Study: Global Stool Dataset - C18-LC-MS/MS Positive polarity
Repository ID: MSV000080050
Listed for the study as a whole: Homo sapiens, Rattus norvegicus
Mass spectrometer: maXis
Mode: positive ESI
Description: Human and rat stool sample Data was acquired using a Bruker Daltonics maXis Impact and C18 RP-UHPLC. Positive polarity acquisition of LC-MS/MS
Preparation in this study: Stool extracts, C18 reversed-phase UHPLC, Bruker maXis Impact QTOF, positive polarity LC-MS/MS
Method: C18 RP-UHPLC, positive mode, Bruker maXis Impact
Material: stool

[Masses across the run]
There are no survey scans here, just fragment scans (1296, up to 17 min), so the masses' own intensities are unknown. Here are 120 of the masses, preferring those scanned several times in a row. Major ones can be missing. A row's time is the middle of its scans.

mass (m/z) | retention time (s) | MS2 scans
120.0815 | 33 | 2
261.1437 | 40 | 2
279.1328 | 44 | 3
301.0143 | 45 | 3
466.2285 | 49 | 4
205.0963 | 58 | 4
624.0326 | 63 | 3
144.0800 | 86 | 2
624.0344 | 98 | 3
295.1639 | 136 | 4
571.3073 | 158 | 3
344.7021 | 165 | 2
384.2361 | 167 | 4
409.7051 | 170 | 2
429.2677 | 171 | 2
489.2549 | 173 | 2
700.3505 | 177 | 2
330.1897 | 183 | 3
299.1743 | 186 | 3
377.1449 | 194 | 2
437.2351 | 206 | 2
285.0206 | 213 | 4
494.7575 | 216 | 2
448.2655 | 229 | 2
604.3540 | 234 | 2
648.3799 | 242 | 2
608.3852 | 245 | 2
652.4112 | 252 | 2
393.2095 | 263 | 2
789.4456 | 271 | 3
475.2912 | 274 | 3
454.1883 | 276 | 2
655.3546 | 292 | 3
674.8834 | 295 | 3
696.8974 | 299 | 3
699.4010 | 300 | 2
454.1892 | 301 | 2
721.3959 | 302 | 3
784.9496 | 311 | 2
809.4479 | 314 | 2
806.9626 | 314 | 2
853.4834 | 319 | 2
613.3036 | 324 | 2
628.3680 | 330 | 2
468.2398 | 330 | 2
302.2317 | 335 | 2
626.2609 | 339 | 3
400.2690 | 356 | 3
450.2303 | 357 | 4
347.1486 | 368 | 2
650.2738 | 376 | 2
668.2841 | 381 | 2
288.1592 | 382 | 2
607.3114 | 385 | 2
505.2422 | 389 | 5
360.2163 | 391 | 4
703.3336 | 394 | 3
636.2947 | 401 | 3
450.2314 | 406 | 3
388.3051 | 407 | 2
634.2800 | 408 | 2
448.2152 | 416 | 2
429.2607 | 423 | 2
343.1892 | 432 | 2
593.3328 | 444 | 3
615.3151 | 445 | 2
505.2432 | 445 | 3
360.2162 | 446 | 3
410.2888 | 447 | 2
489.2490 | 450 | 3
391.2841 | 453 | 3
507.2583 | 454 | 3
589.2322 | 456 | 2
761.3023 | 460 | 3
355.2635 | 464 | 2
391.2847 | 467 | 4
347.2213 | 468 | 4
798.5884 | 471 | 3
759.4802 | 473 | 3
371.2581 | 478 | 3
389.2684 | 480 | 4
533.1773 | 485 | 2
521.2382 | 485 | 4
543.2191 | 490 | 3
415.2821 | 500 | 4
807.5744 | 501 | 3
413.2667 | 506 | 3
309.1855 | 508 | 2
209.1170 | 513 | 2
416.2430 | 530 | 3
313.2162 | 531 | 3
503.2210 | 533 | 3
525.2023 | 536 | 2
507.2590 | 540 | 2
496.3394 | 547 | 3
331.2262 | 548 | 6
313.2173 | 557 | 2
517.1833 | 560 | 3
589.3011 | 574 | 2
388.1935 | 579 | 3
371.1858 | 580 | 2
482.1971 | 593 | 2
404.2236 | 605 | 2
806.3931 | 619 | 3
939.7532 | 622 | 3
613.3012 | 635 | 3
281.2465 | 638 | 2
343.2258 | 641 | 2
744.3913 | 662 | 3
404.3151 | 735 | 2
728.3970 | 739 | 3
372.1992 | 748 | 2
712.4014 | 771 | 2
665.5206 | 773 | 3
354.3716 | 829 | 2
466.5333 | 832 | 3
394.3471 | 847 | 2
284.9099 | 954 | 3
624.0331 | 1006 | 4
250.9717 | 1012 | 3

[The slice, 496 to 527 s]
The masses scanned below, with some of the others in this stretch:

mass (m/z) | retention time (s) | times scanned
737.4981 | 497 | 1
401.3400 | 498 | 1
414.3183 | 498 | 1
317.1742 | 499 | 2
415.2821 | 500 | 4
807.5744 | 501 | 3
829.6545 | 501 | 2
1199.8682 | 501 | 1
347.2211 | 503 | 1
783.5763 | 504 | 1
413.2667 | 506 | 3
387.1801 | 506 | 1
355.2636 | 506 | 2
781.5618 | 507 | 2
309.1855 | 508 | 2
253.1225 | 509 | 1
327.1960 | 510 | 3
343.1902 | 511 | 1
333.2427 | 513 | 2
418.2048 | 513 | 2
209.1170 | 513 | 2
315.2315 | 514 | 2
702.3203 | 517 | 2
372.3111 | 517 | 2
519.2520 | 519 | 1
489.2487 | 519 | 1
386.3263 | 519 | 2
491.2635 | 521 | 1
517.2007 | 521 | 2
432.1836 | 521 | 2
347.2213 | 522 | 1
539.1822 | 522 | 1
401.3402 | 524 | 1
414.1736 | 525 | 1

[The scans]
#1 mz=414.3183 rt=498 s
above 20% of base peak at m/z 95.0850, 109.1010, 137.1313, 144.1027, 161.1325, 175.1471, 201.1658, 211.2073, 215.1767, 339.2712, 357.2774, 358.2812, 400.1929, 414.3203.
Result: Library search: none. No formula scored well. Small ions: 161.1325 C12H17+, 137.1313 C10H17+, 109.1010 C8H13+, 95.0850 C7H11+.

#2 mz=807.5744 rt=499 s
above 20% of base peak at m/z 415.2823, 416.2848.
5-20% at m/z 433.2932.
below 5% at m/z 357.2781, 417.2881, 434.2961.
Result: Ion formula C48H80NaO8+; adduct and structure open. Likely class: Steroids and steroid derivatives.
Fragment ions:
- m/z 357.2781 C24H37O2+

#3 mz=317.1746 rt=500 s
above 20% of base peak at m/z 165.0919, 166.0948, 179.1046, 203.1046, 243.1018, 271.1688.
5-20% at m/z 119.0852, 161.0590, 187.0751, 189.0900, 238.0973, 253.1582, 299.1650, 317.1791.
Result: Ion formula C19H25O4+; adduct and structure open.

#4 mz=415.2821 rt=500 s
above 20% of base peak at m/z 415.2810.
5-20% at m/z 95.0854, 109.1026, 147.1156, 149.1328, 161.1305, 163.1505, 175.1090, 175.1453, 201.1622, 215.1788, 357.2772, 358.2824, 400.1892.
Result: C24H40NaO4+; most likely C24H40O4 as [M+Na]+. No structure assigned. Likely class: Steroids and steroid derivatives.
Candidates for C24H40O4 [M+Na]+, with the chance of each:
- 0.07 Deoxycholic acid, CC(CCC(=O)O)C1CCC2C3CCC4CC(O)CCC4(C)C3CC(O)C12C
- 0.05 ChenoDeoxyCholic acid, CC(CCC(=O)O)C1CCC2C3C(O)CC4CC(O)CCC4(C)C3CCC12C
- 0.88 other
Fragment ions:
- m/z 95.0854 C7H11+
- m/z 147.1156 C11H15+
- m/z 149.1328 C11H17+
- m/z 175.1090 C10H16NaO+
- m/z 201.1622 C15H21+
- m/z 215.1788 C16H23+
- m/z 415.2810 C24H40NaO4+ precursor

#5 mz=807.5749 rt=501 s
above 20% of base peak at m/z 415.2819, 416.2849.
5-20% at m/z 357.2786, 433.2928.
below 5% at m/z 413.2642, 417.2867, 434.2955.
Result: Appears at about the same time as scan 4, and the two masses fit one molecule, C24H40O4, as [M+Na]+ there and [2M+Na]+ here. That would make the ion C48H80NaO8+.
Fragment ions:
- m/z 357.2786 C24H37O2+

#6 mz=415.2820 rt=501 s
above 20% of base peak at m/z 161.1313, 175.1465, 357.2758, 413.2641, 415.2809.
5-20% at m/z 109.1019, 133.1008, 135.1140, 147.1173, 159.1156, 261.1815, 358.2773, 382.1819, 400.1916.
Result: C24H40NaO4+; most likely C24H40O4 as [M+Na]+. No structure assigned.
Candidates for C24H40O4 [M+Na]+, with the chance of each:
- 0.07 Deoxycholic acid, CC(CCC(=O)O)C1CCC2C3CCC4CC(O)CCC4(C)C3CC(O)C12C
- 0.04 ChenoDeoxyCholic acid, CC(CCC(=O)O)C1CCC2C3C(O)CC4CC(O)CCC4(C)C3CCC12C
- 0.04 CC(CCC(=O)O)C1CCC2C1C(C)CC1C2C(O)CC2CC(O)CCC21C
- 0.04 Hyodeoxycholic acid, CC(CCC(=O)O)C1CCC2C3CC(O)C4CC(O)CCC4(C)C3CCC12C
- 0.81 other
Fragment ions:
- m/z 133.1008 C10H13+
- m/z 147.1173 C11H15+
- m/z 159.1156 C12H15+
- m/z 161.1313 C12H17+
- m/z 175.1465 C13H19+
- m/z 261.1815 C15H26NaO2+
- m/z 415.2809 C24H40NaO4+ precursor

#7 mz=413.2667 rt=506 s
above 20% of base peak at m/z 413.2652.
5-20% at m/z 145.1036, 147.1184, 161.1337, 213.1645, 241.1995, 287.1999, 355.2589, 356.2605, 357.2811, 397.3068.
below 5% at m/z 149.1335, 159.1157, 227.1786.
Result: C24H38NaO4+; most likely C24H38O4 as [M+Na]+. No structure assigned.

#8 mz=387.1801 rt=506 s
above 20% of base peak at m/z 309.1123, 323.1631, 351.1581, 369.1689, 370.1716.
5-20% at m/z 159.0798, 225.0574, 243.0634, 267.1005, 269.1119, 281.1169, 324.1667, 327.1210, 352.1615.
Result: C22H27O6+; most likely C22H26O6 as [M+H]+. No structure assigned.
Fragment ions:
- m/z 159.0798 C11H11O+
- m/z 243.0634 C14H11O4+
- m/z 267.1005 C17H15O3+
- m/z 281.1169 C18H17O3+
- m/z 309.1123 C19H17O4+
- m/z 323.1631 C21H23O3+
- m/z 327.1210 C19H19O5+
- m/z 351.1581 C22H23O4+
- m/z 369.1689 C22H25O5+

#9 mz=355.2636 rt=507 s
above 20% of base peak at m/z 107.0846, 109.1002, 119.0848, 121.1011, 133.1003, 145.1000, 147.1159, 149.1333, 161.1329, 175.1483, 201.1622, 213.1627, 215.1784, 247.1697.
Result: Elutes with scan 7, and together they fit one molecule, C24H38O4, as [M+Na]+ there and [M+H-2H2O]+ here. That would make the ion C24H35O2+.
Fragment ions:
- m/z 107.0846 C8H11+
- m/z 109.1002 C8H13+
- m/z 119.0848 C9H11+
- m/z 121.1011 C9H13+
- m/z 133.1003 C10H13+
- m/z 145.1000 C11H13+
- m/z 147.1159 C11H15+
- m/z 161.1329 C12H17+
- m/z 175.1483 C13H19+
- m/z 201.1622 C15H21+
- m/z 213.1627 C16H21+
- m/z 215.1784 C16H23+
- m/z 247.1697 C16H23O2+

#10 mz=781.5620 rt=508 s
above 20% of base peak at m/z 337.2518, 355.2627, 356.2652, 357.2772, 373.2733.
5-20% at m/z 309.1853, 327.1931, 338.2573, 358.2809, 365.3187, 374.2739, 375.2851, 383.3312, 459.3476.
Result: Ion formula C48H77O8+; adduct and structure open. Likely class: Steroids and steroid derivatives.
Fragment ions:
- m/z 309.1853 C21H25O2+
- m/z 327.1931 C21H27O3+
- m/z 337.2518 C24H33O+
- m/z 355.2627 C24H35O2+
- m/z 357.2772 C24H37O2+
- m/z 365.3187 C27H41+
- m/z 373.2733 C24H37O3+
- m/z 383.3312 C27H43O+
- m/z 459.3476 C29H47O4+

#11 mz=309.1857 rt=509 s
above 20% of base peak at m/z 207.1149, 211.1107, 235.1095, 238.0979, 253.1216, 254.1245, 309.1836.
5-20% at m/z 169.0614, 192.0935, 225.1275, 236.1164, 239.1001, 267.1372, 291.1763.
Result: C21H25O2+; most likely C21H24O2 as [M+H]+. No structure assigned.
Fragment ions:
- m/z 192.0935 C15H12+•
- m/z 207.1149 C16H15+
- m/z 211.1107 C15H15O+
- m/z 225.1275 C16H17O+
- m/z 235.1095 C17H15O+
- m/z 238.0979 C16H14O2+•
- m/z 253.1216 C17H17O2+
- m/z 267.1372 C18H19O2+
- m/z 309.1836 C21H25O2+ precursor

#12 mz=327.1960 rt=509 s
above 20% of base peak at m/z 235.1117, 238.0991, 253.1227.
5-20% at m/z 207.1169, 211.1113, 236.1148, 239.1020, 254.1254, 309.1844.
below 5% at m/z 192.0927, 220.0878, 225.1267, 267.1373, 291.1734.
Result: Ion formula C21H27O3+; adduct and structure open.
Fragment ions:
- m/z 207.1169 C16H15+
- m/z 211.1113 C15H15O+
- m/z 238.0991 C16H14O2+•
- m/z 253.1227 C17H17O2+
- m/z 267.1373 C18H19O2+
- m/z 291.1734 C21H23O+
- m/z 309.1844 C21H25O2+

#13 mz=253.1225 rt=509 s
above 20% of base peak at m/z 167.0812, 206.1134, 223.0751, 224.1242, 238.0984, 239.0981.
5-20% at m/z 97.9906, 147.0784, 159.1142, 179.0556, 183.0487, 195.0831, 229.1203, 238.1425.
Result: Best ion formula, uncertain: C17H17O2+. Some main peaks are unassigned, so the spectrum may be mixed.

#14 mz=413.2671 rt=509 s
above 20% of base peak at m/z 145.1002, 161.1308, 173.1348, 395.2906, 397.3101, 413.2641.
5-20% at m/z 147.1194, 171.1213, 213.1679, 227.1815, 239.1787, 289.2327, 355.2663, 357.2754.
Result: Ion formula C24H38NaO4+; adduct and structure open. A better scan would help confirm this.

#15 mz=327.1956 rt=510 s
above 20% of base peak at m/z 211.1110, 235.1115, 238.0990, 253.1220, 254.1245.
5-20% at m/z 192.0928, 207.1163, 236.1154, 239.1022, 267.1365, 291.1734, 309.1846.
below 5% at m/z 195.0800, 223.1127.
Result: Ion formula C21H27O3+; adduct and structure open.
Candidates for C21H26O3 [M+H]+, with the chance of each:
- 0.08 3-(1-hydroxypentyl)-6,6,9-trimethylbenzo[c]chromen-1-ol, CCCCC(O)c1cc(O)c2c(c1)OC(C)(C)c1ccc(C)cc1-2
- 0.03 11-Hydroxycannabinol, CCCCCc1cc(O)c2c(c1)OC(C)(C)c1ccc(CO)cc1-2
- 0.89 other
Fragment ions:
- m/z 207.1163 C16H15+
- m/z 211.1110 C15H15O+
- m/z 238.0990 C16H14O2+•
- m/z 253.1220 C17H17O2+
- m/z 267.1365 C18H19O2+
- m/z 291.1734 C21H23O+
- m/z 309.1846 C21H25O2+

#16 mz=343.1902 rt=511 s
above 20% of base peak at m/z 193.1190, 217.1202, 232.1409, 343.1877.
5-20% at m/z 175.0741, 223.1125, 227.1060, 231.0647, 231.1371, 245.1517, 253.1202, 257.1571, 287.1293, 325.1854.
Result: Best ion formula, uncertain: C21H27O4+.

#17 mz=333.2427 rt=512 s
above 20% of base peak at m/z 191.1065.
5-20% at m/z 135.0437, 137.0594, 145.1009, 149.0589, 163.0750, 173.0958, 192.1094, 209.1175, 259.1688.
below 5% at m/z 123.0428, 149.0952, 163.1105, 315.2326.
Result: C21H33O3+; most likely C21H32O3 as [M+H]+. No structure assigned.
Candidates for C21H32O3 [M+H]+, with the chance of each:
- 0.09 CCC(O)CCc1cc(O)c(CC=C(C)CCC=C(C)C)c(O)c1 (in silico)
- 0.05 CC(C)=CCCC(C)=CCc1c(O)cc(CCCCCO)cc1O
- 0.03 CCC(O)CCc1cc(O)c2c(c1)OC1(C)CCCC(C)(C)C1C2 (in silico)
- 0.83 other
Fragment ions:
- m/z 123.0428 C7H7O2+
- m/z 135.0437 C8H7O2+
- m/z 137.0594 C8H9O2+
- m/z 145.1009 C11H13+
- m/z 149.0589 C9H9O2+
- m/z 149.0952 C10H13O+
- m/z 163.0750 C10H11O2+
- m/z 173.0958 C12H13O+
- m/z 191.1065 C12H15O2+
- m/z 209.1175 C12H17O3+
- m/z 259.1688 C17H23O2+
- m/z 315.2326 C21H31O2+

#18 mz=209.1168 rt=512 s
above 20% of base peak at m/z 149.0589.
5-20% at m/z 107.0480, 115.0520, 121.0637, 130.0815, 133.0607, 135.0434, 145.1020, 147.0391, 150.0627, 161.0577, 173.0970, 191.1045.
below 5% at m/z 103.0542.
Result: C12H17O3+; most likely C12H16O3 as [M+H]+. No structure assigned.
Fragment ions:
- m/z 103.0542 C8H7+
- m/z 107.0480 C7H7O+
- m/z 121.0637 C8H9O+
- m/z 135.0434 C8H7O2+
- m/z 149.0589 C9H9O2+

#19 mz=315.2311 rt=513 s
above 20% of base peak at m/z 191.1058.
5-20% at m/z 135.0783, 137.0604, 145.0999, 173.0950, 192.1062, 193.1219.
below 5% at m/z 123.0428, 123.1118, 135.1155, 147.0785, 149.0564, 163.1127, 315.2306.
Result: Appears at about the same time as scan 17, and the two masses fit one molecule, C21H32O3, as [M+H]+ there and [M+H-H2O]+ here. The ion is then C21H31O2+.
Candidates for C21H30O2 [M+H]+, with the chance of each:
- 0.08 C=CCCCc1cc(O)c(CC=C(C)CCC=C(C)C)c(O)c1
- 0.05 CCCC=Cc1cc(O)c(CC=C(C)CCC=C(C)C)c(O)c1
- 0.05 CC=CCCc1cc(O)c(CC=C(C)CCC=C(C)C)c(O)c1
- 0.04 delta6-Cbd, C=C(C)C1CC=C(C)CC1c1c(O)cc(CCCCC)cc1O
- 0.03 CCC=CCc1cc(O)c(CC=C(C)CCC=C(C)C)c(O)c1
- 0.75 other
Fragment ions:
- m/z 123.0428 C7H7O2+
- m/z 135.1155 C10H15+
- m/z 145.0999 C11H13+
- m/z 173.0950 C12H13O+
- m/z 191.1058 C12H15O2+
- m/z 193.1219 C12H17O2+
- m/z 315.2306 C21H31O2+ precursor

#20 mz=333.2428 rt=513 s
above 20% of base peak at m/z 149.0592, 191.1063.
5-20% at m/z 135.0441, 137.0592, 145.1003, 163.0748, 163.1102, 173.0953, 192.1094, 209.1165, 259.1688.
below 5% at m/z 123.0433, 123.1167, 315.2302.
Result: C21H33O3+; most likely C21H32O3 as [M+H]+. No structure assigned.
Candidates for C21H32O3 [M+H]+, with the chance of each:
- 0.09 CCC(O)CCc1cc(O)c(CC=C(C)CCC=C(C)C)c(O)c1 (in silico)
- 0.05 CC(C)=CCCC(C)=CCc1c(O)cc(CCCCCO)cc1O
- 0.03 CCC(O)CCc1cc(O)c2c(c1)OC1(C)CCCC(C)(C)C1C2 (in silico)
- 0.83 other
Fragment ions:
- m/z 135.0441 C8H7O2+
- m/z 137.0592 C8H9O2+
- m/z 145.1003 C11H13+
- m/z 149.0592 C9H9O2+
- m/z 163.0748 C10H11O2+
- m/z 163.1102 C11H15O+
- m/z 173.0953 C12H13O+
- m/z 191.1063 C12H15O2+
- m/z 209.1165 C12H17O3+
- m/z 259.1688 C17H23O2+

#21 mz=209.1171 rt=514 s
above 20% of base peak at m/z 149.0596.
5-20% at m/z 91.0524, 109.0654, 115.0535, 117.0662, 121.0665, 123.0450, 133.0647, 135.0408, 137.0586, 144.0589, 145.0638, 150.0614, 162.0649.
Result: C12H17O3+; most likely C12H16O3 as [M+H]+. No structure assigned.
Fragment ions:
- m/z 109.0654 C7H9O+
- m/z 115.0535 C9H7+
- m/z 133.0647 C9H9O+
- m/z 137.0586 C8H9O2+
- m/z 145.0638 C10H9O+
- m/z 149.0596 C9H9O2+

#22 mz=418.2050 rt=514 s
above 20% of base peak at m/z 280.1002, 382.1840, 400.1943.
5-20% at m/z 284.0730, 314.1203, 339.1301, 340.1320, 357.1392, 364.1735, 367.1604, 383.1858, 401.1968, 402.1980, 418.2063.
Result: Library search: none. No formula scored well. Losses from the precursor: H2O to 400.1943, 2 H2O to 382.1840, 3 H2O to 364.1735.

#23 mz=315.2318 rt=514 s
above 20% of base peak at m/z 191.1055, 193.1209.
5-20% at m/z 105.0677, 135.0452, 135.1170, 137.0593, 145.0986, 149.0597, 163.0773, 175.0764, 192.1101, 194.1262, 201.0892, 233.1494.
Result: Appears at about the same time as scan 17, and the two masses fit one molecule, C21H32O3, as [M+H]+ there and [M+H-H2O]+ here. The ion is then C21H31O2+.
Candidates for C21H30O2 [M+H]+, with the chance of each:
- 0.05 CCCCCc1cc(O)c2c(c1)OC1(C)CCC(=C(C)C)C2C1
- 0.04 Isotetrahydrocannabinol, C=C(C)C1CCC2(C)CC1c1c(O)cc(CCCCC)cc1O2
- 0.04 CCCCCc1cc(O)c2c(c1)OC1(C)CC=C(C(C)C)C2C1
- 0.87 other
Fragment ions:
- m/z 135.1170 C10H15+
- m/z 137.0593 C8H9O2+
- m/z 149.0597 C9H9O2+
- m/z 191.1055 C12H15O2+
- m/z 193.1209 C12H17O2+
- m/z 201.0892 C13H13O2+

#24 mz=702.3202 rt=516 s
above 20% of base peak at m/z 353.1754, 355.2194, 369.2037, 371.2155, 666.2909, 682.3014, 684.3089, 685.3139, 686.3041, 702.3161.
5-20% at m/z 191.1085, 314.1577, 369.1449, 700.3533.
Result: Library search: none. Tentative formulas, best first: C39H48N3O7S+ 0.09. Losses from the precursor: H2O to 684.3089.

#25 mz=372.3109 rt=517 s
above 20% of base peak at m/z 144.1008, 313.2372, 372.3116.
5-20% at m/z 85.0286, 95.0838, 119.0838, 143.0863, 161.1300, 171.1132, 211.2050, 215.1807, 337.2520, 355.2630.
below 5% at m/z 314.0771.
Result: Ion formula C21H42NO4+; adduct and structure open.
Fragment ions:
- m/z 85.0286 C4H5O2+
- m/z 144.1008 C7H14NO2+
- m/z 211.2050 C14H27O+
- m/z 313.2372 C18H33O4+
- m/z 372.3116 C21H42NO4+ precursor

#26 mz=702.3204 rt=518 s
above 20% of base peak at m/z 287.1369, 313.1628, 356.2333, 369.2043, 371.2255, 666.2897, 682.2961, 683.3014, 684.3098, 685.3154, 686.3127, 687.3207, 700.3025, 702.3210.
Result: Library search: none. Tentative formulas, best first: C31H54NNaO13P+ 0.29. Losses from the precursor: H2O to 684.3098.

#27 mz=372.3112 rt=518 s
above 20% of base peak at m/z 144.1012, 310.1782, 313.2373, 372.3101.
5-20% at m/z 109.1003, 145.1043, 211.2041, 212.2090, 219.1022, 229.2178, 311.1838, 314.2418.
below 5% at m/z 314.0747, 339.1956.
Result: Ion formula C21H42NO4+; adduct and structure open.
Fragment ions:
- m/z 109.1003 C8H13+
- m/z 144.1012 C7H14NO2+
- m/z 211.2041 C14H27O+
- m/z 313.2373 C18H33O4+
- m/z 372.3101 C21H42NO4+ precursor

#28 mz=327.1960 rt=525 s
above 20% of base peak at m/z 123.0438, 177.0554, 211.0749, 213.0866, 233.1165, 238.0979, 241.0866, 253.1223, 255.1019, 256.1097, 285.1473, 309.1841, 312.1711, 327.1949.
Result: Best ion formula, uncertain: C21H27O3+.
Fragment ions:
- m/z 123.0438 C7H7O2+
- m/z 211.0749 C14H11O2+
- m/z 233.1165 C14H17O3+
- m/z 238.0979 C16H14O2+•
- m/z 241.0866 C15H13O3+
- m/z 253.1223 C17H17O2+
- m/z 255.1019 C16H15O3+
- m/z 256.1097 C16H16O3+•
- m/z 285.1473 C18H21O3+
- m/z 309.1841 C21H25O2+
- m/z 312.1711 C20H24O3+•
- m/z 327.1949 C21H27O3+ precursor

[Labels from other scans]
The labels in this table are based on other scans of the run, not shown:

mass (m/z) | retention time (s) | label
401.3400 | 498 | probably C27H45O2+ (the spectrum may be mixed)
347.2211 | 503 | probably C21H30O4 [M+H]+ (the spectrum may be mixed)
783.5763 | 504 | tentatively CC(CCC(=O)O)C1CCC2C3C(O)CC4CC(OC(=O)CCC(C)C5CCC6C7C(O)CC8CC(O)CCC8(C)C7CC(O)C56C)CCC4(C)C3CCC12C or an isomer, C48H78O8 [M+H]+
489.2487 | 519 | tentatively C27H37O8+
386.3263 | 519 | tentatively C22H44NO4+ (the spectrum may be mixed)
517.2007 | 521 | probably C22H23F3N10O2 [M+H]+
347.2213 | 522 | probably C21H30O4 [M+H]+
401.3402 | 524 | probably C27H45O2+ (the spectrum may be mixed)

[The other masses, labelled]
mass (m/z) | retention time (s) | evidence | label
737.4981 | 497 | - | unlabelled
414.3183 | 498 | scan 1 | unlabelled
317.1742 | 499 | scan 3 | probably C19H25O4+
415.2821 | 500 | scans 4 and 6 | probably C24H40O4 [M+Na]+
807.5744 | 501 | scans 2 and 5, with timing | probably [2M+Na]+ of the molecule that gives 415.2821 (C24H40O4)
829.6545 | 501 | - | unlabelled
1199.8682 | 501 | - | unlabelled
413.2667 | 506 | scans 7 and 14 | probably C24H38O4 [M+Na]+
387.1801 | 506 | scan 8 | probably C22H26O6 [M+H]+
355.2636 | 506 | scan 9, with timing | probably [M+H-2H2O]+ of the molecule that gives 413.2667 (C24H38O4)
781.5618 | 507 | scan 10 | C48H77O8+
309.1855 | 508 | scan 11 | probably C21H24O2 [M+H]+
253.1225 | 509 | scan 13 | tentatively C17H17O2+ (the spectrum may be mixed)
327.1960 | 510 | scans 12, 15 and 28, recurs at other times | C21H27O3+ (perhaps background, or a peak's tail)
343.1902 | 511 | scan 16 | tentatively C21H27O4+
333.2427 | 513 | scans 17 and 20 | probably C21H32O3 [M+H]+
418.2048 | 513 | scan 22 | unlabelled
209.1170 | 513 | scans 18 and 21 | probably C12H16O3 [M+H]+
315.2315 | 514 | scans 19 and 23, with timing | probably [M+H-H2O]+ of the molecule that gives 333.2427 (C21H32O3)
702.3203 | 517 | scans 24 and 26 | unlabelled
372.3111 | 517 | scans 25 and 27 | C21H42NO4+
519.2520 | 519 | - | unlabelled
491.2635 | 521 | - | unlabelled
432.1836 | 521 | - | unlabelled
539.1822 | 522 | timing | probably [M+Na]+ of the molecule that gives 517.2007 (C22H23F3N10O2)
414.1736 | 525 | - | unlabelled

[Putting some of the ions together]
- At 500 s, 2 masses probably come from one molecule, C24H40O4: 415.2821 [M+Na]+ and 807.5744 [2M+Na]+.
- At 506 s, 2 masses probably come from one molecule, C24H38O4: 413.2667 [M+Na]+ and 355.2636 [M+H-2H2O]+.
- At 513 s, 2 masses probably come from one molecule, C21H32O3: 333.2427 [M+H]+ and 315.2315 [M+H-H2O]+.
- At 521 s, 2 masses probably come from one molecule, C22H23F3N10O2: 517.2007 [M+H]+ and 539.1822 [M+Na]+.